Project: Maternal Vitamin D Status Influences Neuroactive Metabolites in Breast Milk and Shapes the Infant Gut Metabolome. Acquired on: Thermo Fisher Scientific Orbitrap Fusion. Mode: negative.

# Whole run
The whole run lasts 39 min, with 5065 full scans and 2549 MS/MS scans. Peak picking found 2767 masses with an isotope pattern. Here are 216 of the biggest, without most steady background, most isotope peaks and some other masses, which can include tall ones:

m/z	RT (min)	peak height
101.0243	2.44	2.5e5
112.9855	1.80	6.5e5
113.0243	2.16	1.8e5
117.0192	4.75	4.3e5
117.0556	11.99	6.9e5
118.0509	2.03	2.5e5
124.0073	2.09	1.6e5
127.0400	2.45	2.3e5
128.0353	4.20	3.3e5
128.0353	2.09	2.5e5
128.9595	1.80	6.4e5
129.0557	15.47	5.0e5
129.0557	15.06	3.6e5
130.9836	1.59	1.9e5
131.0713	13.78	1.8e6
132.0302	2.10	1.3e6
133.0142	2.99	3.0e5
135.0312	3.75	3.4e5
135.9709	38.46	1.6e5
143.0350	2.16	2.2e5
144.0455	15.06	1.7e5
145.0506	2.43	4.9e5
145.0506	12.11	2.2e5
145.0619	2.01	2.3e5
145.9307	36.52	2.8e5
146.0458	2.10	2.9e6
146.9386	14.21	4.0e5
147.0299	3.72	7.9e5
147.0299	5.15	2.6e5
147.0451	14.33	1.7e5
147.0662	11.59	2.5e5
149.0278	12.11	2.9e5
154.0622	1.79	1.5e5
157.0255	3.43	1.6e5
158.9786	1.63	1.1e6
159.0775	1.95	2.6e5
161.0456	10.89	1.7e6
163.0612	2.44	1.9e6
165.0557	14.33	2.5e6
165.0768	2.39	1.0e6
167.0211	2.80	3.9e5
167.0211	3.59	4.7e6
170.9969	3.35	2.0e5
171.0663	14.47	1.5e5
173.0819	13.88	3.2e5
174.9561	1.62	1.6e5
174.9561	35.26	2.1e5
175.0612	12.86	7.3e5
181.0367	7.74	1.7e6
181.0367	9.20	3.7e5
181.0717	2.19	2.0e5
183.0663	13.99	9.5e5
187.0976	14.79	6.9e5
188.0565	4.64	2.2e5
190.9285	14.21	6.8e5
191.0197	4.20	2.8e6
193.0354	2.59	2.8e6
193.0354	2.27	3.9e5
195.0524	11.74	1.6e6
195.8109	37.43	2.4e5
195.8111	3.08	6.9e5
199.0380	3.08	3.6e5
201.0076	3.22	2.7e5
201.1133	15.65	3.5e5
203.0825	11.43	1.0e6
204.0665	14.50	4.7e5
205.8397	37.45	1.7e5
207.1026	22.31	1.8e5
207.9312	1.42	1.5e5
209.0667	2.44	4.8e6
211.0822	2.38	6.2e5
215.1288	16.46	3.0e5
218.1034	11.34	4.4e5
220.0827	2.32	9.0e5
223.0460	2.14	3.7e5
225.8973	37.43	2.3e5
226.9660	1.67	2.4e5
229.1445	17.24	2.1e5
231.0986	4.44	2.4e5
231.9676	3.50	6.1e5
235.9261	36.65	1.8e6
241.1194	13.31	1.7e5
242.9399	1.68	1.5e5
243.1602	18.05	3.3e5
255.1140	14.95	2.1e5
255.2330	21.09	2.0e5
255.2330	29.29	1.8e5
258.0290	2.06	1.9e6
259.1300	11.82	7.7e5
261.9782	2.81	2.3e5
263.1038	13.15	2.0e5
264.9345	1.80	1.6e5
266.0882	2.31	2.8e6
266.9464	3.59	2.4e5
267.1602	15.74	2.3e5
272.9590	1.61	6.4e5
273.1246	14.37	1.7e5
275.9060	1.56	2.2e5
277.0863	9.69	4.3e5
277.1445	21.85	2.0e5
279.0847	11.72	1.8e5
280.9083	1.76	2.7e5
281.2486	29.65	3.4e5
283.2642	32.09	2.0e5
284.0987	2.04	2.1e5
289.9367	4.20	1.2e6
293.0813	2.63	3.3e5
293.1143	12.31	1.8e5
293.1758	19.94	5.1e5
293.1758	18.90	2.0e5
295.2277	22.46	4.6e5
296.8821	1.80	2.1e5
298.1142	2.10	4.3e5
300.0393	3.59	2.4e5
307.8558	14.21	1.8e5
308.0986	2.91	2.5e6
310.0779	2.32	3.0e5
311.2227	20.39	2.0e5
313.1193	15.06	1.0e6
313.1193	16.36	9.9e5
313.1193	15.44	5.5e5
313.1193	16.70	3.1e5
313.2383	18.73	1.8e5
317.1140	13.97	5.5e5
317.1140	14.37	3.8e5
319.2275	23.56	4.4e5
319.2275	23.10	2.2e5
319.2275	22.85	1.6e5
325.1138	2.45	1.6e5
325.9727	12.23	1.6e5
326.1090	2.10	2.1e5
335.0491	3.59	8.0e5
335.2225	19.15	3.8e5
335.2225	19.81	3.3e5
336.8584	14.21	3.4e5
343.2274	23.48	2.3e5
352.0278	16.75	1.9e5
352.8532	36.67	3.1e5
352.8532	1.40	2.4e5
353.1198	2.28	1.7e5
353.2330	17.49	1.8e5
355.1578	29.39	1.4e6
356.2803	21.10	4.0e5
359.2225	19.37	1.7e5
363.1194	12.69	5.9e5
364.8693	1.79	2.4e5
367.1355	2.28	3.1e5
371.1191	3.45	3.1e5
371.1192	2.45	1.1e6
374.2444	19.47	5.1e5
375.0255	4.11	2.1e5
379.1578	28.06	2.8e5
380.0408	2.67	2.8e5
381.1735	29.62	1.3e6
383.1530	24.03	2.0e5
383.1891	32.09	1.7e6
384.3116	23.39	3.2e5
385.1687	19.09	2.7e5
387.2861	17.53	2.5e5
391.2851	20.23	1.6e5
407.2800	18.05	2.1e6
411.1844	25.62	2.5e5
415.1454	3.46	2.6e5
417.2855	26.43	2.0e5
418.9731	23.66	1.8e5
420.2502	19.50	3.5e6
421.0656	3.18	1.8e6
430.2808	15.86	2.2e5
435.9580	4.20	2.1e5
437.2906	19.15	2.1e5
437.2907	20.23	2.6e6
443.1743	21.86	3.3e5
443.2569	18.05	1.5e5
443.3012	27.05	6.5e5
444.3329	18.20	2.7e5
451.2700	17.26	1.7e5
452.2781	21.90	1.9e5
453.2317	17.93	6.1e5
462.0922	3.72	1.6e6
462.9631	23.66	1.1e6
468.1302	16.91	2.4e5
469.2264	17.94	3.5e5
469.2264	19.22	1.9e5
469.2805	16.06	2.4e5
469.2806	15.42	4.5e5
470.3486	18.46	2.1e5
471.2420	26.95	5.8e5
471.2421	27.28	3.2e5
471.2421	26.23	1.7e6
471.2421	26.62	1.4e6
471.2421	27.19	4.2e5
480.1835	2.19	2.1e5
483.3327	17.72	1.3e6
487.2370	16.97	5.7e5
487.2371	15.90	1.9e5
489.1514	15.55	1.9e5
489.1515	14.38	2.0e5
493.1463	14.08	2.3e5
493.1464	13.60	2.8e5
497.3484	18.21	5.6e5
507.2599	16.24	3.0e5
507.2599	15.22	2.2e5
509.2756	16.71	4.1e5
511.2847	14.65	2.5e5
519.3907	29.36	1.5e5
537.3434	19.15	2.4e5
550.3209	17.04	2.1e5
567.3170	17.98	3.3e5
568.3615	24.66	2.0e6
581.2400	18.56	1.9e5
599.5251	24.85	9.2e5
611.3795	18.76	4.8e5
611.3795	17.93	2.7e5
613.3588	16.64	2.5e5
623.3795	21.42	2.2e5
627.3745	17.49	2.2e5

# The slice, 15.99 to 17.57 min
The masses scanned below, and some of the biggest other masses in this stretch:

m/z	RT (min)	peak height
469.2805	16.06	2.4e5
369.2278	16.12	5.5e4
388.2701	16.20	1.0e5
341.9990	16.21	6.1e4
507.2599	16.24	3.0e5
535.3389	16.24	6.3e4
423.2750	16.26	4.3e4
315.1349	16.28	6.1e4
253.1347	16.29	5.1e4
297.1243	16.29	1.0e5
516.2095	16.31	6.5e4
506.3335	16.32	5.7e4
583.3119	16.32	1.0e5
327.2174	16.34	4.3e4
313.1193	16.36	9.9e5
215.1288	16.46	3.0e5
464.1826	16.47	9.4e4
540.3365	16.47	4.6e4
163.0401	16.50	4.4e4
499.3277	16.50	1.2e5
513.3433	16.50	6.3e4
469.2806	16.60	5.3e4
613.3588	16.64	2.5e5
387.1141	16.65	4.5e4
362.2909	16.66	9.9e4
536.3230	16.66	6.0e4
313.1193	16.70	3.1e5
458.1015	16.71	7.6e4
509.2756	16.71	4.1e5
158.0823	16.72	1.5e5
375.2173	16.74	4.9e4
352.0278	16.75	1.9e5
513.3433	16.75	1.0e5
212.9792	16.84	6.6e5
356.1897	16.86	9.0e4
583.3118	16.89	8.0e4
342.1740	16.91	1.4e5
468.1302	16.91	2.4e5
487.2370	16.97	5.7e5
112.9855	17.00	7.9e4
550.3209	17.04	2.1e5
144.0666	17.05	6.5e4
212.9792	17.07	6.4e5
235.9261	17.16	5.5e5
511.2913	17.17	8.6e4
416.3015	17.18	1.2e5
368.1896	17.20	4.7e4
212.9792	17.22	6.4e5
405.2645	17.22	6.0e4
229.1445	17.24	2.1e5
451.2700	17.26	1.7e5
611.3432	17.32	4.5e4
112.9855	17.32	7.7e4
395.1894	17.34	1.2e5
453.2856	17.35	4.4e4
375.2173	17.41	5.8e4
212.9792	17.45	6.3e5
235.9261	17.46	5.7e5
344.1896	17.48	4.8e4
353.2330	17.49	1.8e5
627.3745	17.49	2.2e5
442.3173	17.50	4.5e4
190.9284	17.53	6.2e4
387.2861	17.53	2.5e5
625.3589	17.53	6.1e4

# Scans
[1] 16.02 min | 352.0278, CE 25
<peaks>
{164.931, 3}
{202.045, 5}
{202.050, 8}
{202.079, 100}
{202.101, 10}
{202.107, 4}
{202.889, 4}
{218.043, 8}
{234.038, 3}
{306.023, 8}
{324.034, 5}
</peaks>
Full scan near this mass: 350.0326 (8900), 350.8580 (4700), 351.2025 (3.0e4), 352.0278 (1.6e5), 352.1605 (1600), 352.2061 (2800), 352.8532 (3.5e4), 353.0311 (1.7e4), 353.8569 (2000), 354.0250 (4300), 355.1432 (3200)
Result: Tentative formulas, best first: C18H10NO5S-, score 0.22. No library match.

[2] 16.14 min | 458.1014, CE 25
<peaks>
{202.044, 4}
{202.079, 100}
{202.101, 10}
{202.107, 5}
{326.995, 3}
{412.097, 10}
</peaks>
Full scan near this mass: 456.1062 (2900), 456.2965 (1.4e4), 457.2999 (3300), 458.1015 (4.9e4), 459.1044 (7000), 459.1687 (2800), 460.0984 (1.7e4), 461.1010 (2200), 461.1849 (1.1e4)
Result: Tentative formulas, best first: C21H20N3O7S-, score 0.08. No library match.

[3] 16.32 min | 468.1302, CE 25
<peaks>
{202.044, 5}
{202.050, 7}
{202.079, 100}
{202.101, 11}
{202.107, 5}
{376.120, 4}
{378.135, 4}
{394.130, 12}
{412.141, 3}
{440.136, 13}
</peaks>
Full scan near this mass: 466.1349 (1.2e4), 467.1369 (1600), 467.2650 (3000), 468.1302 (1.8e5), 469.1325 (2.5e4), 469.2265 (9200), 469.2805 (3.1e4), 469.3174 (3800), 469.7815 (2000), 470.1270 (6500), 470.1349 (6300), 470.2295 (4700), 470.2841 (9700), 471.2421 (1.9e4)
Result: No confident formula. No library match.

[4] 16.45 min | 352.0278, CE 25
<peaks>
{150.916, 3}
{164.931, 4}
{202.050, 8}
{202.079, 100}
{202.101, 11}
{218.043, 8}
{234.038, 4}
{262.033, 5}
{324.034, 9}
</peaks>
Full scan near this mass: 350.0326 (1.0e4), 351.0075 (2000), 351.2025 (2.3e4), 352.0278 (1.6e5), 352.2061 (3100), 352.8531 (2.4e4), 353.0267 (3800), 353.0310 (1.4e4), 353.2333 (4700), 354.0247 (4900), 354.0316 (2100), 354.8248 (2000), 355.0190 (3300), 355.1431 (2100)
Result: Tentative formulas, best first: C18H10NO5S-, score 0.29. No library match.

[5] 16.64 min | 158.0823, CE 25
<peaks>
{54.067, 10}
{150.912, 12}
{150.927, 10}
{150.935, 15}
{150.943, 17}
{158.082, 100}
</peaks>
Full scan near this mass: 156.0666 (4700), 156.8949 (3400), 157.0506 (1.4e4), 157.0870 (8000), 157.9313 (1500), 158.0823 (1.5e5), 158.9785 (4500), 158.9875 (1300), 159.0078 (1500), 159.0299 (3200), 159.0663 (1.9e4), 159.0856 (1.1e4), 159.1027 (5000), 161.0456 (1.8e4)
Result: The ion is C7H12NO3-. A better scan would help confirm this.

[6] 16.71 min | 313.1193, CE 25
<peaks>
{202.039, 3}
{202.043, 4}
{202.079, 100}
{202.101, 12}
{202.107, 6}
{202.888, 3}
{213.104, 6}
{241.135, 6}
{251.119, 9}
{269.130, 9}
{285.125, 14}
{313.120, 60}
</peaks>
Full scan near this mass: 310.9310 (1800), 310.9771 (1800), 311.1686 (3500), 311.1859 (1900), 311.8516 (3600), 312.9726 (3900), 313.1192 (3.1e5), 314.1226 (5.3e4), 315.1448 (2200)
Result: Losses from the precursor: CO to 285.125. Tentative formulas, best first: C17H17N2O4-, score 0.89. Top candidate: [M-H]- of C17H18N2O4. Under C17H17N2O4-: assigned product ions: 251.119 C16H15N2O-, 241.135 C15H17N2O-, 213.104 C13H13N2O-. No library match.

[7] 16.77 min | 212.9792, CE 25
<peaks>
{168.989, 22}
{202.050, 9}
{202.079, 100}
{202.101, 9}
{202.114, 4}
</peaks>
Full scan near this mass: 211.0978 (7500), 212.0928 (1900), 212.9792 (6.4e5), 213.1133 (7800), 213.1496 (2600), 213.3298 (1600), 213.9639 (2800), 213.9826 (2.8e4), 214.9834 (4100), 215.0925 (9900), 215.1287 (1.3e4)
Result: Losses from the precursor: CO2 to 168.989. The ion is C4F7O2-. Some main peaks are unassigned, so the spectrum may be mixed.

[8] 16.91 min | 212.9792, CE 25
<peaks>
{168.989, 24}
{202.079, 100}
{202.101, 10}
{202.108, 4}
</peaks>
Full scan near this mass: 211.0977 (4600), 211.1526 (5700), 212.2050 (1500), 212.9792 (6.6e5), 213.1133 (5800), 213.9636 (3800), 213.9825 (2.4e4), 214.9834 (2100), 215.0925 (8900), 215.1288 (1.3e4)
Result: Losses from the precursor: CO2 to 168.989. The ion is C4F7O2-. Some main peaks are unassigned, so the spectrum may be mixed.

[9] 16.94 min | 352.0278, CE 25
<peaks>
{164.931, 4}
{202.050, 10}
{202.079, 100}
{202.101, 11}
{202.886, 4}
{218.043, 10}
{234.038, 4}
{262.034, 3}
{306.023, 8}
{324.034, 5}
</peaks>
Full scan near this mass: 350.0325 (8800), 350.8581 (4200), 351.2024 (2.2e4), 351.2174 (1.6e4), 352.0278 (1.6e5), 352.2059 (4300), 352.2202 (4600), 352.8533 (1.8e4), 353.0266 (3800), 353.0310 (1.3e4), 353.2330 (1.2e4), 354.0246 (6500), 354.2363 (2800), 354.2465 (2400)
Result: Tentative formulas, best first: C18H10NO5S-, score 0.27. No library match.

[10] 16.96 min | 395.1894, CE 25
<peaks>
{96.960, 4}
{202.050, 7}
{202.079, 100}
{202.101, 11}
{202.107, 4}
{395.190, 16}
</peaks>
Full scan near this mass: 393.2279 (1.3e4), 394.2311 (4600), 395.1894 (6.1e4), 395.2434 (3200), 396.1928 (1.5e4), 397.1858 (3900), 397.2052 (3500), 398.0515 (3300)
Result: [M-H]- of C21H32O5S, probably pregnenolone sulfate, CC(=O)C1CCC2C3CC=C4CC(OS(=O)(=O)O)CCC4(C)C3CCC12C.
Chance of each structure for C21H32O5S [M-H]-: pregnenolone sulfate, CC(=O)C1CCC2C3CC=C4CC(OS(=O)(=O)O)CCC4(C)C3CCC12C, p=73%; not listed, p=27%

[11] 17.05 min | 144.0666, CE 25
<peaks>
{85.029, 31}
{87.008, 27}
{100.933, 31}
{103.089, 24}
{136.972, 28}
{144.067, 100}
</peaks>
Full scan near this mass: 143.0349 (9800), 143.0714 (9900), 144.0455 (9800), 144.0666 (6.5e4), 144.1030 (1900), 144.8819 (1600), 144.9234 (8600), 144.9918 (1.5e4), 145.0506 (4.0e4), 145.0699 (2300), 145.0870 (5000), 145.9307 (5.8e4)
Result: Peaks explained: 87.008 C3H3O3-, 85.029 C4H5O2-. Ion formula probably C6H10NO3-.

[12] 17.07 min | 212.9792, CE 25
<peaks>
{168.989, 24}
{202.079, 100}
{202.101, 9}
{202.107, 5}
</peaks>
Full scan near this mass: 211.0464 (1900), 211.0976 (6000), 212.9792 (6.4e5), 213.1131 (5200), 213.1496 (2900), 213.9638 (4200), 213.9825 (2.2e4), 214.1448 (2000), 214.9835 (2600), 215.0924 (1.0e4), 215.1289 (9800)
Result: Losses from the precursor: CO2 to 168.989. The ion is C4F7O2-. Some main peaks are unassigned, so the spectrum may be mixed.

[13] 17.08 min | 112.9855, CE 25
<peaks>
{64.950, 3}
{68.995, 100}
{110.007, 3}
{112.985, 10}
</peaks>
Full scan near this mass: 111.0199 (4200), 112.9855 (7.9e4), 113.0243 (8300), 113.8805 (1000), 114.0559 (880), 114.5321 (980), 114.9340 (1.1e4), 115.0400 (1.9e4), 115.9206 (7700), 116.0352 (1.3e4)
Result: Losses from the precursor: CO2 to 68.995. [M-H]- of C2HF3O2; best candidate, uncertain: Trifluoroacetic acid, O=C(O)C(F)(F)F.
Chance of each structure for C2HF3O2 [M-H]-: Trifluoroacetic acid, O=C(O)C(F)(F)F, p=60%; 2,2-difluoro-2-hydroxyacetyl fluoride, O=C(F)C(O)(F)F, p=7%; 3,3,4-trifluorodioxetane, FC1OOC1(F)F, p=4%; not listed, p=29%

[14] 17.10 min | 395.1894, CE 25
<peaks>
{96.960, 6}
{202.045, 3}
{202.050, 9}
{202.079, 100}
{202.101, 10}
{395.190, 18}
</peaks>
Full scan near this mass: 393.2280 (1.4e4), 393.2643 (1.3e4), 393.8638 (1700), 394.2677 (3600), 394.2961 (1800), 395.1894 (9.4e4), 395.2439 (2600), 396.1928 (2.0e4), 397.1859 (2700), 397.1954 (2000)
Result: [M-H]- of C21H32O5S, probably pregnenolone sulfate, CC(=O)C1CCC2C3CC=C4CC(OS(=O)(=O)O)CCC4(C)C3CCC12C.
Chance of each structure for C21H32O5S [M-H]-: pregnenolone sulfate, CC(=O)C1CCC2C3CC=C4CC(OS(=O)(=O)O)CCC4(C)C3CCC12C, p=73%; not listed, p=27%

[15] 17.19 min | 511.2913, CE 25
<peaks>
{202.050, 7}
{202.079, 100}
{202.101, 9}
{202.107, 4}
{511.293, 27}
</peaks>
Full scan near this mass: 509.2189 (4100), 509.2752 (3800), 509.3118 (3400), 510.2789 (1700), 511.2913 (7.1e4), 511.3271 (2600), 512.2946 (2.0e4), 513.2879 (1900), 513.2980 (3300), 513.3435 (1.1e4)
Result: Ion formula probably C27H43O9-. This ion alone may not settle the call.

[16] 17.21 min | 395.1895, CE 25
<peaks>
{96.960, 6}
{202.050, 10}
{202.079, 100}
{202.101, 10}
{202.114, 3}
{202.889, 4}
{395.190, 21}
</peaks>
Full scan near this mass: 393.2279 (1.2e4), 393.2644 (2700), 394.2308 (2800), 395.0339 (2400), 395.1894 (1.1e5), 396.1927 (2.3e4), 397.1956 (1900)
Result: [M-H]- of C21H32O5S, probably pregnenolone sulfate, CC(=O)C1CCC2C3CC=C4CC(OS(=O)(=O)O)CCC4(C)C3CCC12C.
Chance of each structure for C21H32O5S [M-H]-: pregnenolone sulfate, CC(=O)C1CCC2C3CC=C4CC(OS(=O)(=O)O)CCC4(C)C3CCC12C, p=73%; not listed, p=27%

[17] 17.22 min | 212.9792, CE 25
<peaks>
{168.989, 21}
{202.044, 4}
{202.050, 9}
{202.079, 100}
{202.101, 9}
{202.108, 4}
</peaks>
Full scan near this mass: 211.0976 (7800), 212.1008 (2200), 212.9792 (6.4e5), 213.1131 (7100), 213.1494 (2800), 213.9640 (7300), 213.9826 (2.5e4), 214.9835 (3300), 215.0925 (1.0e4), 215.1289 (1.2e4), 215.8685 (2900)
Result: Losses from the precursor: CO2 to 168.989. The ion is C4F7O2-. Some main peaks are unassigned, so the spectrum may be mixed.

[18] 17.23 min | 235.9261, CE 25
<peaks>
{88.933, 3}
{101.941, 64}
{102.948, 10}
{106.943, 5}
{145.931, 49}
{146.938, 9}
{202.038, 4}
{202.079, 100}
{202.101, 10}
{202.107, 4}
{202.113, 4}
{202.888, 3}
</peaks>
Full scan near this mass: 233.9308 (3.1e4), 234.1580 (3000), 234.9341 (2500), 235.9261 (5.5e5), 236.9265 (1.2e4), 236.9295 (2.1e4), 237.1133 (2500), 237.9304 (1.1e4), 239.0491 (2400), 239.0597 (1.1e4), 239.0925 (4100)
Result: Reads as inorganic or metal-containing ion.

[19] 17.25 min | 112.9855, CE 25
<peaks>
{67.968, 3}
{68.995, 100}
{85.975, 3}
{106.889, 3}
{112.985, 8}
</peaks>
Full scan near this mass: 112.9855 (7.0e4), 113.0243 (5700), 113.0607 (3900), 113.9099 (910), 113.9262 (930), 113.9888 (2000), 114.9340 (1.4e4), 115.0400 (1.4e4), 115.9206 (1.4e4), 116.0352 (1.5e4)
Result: Losses from the precursor: CO2 to 68.995. [M-H]- of C2HF3O2; best candidate, uncertain: Trifluoroacetic acid, O=C(O)C(F)(F)F. Likely class: Carboxylic acids and derivatives.
Chance of each structure for C2HF3O2 [M-H]-: Trifluoroacetic acid, O=C(O)C(F)(F)F, p=60%; 2,2-difluoro-2-hydroxyacetyl fluoride, O=C(F)C(O)(F)F, p=7%; 3,3,4-trifluorodioxetane, FC1OOC1(F)F, p=4%; not listed, p=29%

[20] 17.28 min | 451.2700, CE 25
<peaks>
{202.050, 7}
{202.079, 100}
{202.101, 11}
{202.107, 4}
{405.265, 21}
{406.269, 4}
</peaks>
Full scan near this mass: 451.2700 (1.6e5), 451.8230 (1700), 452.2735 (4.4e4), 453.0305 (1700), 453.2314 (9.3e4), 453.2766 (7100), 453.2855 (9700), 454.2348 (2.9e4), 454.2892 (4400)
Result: Ion formula probably C25H39O7-. Likely class: Steroids and steroid derivatives.

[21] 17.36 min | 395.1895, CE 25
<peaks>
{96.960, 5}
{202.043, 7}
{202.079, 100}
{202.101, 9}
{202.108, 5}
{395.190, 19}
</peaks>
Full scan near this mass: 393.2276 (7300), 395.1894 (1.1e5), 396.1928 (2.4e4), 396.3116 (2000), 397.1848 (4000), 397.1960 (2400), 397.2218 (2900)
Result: [M-H]- of C21H32O5S, probably pregnenolone sulfate, CC(=O)C1CCC2C3CC=C4CC(OS(=O)(=O)O)CCC4(C)C3CCC12C.
Chance of each structure for C21H32O5S [M-H]-: pregnenolone sulfate, CC(=O)C1CCC2C3CC=C4CC(OS(=O)(=O)O)CCC4(C)C3CCC12C, p=73%; not listed, p=27%

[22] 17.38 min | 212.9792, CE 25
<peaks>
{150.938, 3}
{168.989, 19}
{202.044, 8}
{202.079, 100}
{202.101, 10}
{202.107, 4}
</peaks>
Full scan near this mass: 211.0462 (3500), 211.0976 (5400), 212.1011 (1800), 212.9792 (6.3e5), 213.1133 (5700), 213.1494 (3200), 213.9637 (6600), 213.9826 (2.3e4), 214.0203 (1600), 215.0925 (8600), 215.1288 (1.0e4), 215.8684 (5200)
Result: Losses from the precursor: CO2 to 168.989. The ion is C4F7O2-. Some main peaks are unassigned, so the spectrum may be mixed.

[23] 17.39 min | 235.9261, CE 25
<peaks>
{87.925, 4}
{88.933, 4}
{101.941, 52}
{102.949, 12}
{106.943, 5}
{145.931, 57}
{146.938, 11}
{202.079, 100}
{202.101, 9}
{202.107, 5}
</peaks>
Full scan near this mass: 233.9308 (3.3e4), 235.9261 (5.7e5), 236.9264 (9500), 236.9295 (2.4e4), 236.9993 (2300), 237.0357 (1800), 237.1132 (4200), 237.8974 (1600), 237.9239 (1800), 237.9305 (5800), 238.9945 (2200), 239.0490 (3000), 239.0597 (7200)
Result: Reads as inorganic or metal-containing ion.

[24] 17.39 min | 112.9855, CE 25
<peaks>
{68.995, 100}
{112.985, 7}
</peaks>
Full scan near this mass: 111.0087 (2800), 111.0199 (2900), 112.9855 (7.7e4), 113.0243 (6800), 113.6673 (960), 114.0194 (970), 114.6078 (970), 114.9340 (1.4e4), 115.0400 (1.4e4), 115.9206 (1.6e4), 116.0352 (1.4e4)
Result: Losses from the precursor: CO2 to 68.995. C2F3O2-; most likely C2HF3O2 as [M-H]-. No structure assigned. Likely class: Carboxylic acids and derivatives. A better scan would help confirm this.
Chance of each structure for C2HF3O2 [M-H]-: Trifluoroacetic acid, O=C(O)C(F)(F)F, p=45%; 2,2-difluoro-2-hydroxyacetyl fluoride, O=C(F)C(O)(F)F, p=9%; difluoromethyl carbonofluoridate, O=C(F)OC(F)F, p=5%; not listed, p=41%

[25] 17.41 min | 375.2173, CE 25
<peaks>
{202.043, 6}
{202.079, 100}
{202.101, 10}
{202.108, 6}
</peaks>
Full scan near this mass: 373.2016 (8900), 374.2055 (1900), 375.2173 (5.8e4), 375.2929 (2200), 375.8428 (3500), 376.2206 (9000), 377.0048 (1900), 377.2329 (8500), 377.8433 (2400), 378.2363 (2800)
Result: Tentative formulas, best first: C22H31O5-, score 0.84. Top candidate: [M-H]- of C22H32O5. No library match.

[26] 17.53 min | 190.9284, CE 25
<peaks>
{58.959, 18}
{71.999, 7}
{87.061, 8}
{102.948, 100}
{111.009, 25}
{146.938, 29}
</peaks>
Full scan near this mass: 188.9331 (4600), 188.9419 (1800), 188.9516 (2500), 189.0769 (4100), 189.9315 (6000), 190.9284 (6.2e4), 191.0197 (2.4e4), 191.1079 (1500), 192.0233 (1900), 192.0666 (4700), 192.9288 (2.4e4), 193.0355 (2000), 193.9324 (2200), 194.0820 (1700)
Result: Reads as inorganic or metal-containing ion.

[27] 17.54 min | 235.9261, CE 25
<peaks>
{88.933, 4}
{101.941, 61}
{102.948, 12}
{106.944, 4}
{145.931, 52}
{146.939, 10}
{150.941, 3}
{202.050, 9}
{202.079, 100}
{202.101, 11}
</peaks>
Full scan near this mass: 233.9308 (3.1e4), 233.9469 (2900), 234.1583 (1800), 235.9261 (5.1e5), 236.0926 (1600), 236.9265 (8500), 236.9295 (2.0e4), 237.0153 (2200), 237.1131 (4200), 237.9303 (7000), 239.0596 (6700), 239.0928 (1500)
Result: Reads as inorganic or metal-containing ion.

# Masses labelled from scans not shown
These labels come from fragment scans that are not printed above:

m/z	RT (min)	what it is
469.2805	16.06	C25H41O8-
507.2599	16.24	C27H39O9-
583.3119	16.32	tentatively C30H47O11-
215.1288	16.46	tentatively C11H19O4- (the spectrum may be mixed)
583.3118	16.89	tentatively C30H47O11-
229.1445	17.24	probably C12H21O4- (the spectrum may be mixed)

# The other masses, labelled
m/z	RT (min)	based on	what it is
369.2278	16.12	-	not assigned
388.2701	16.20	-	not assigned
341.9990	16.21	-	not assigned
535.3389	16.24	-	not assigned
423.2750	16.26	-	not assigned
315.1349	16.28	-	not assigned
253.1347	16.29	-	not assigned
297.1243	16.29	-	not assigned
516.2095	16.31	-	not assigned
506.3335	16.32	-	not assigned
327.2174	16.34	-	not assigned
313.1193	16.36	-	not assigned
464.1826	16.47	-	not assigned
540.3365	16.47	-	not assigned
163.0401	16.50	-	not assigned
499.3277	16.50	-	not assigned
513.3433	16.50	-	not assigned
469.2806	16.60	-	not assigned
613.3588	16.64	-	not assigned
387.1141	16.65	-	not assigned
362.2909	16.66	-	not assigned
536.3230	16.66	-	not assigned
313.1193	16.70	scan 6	not assigned
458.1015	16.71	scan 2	not assigned
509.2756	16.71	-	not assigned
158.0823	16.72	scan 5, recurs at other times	probably C7H12NO3- (perhaps background, or a peak's tail)
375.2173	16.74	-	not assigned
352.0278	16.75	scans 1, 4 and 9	not assigned
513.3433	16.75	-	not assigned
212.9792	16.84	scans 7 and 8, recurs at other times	probably C4F7O2- (the spectrum may be mixed) (perhaps background, or a peak's tail)
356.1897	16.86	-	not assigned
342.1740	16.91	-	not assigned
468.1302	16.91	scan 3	not assigned
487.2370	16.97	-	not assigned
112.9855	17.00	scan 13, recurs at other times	tentatively Trifluoroacetic acid, C2HF3O2 [M-H]-, usually a lab contaminant (perhaps background, or a peak's tail)
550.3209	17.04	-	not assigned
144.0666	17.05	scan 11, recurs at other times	tentatively C6H10NO3- (perhaps background, or a peak's tail)
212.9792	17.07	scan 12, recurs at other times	probably C4F7O2- (the spectrum may be mixed) (perhaps background, or a peak's tail)
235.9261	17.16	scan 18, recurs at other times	probably an inorganic or metal-containing ion (perhaps background, or a peak's tail)
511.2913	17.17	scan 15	tentatively C27H43O9-
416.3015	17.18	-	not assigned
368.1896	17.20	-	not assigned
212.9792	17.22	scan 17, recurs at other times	probably C4F7O2- (the spectrum may be mixed) (perhaps background, or a peak's tail)
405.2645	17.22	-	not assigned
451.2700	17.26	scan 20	tentatively C25H39O7-
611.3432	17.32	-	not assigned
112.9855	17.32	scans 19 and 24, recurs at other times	tentatively Trifluoroacetic acid, C2HF3O2 [M-H]-, usually a lab contaminant (perhaps background, or a peak's tail)
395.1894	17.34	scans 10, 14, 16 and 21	likely pregnenolone sulfate, C21H32O5S [M-H]-
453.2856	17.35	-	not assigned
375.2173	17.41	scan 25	not assigned
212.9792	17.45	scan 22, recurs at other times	probably C4F7O2- (the spectrum may be mixed) (perhaps background, or a peak's tail)
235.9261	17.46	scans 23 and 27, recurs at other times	probably an inorganic or metal-containing ion (perhaps background, or a peak's tail)
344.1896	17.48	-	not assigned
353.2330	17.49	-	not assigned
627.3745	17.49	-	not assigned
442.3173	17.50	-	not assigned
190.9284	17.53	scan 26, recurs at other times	probably an inorganic or metal-containing ion (perhaps background, or a peak's tail)
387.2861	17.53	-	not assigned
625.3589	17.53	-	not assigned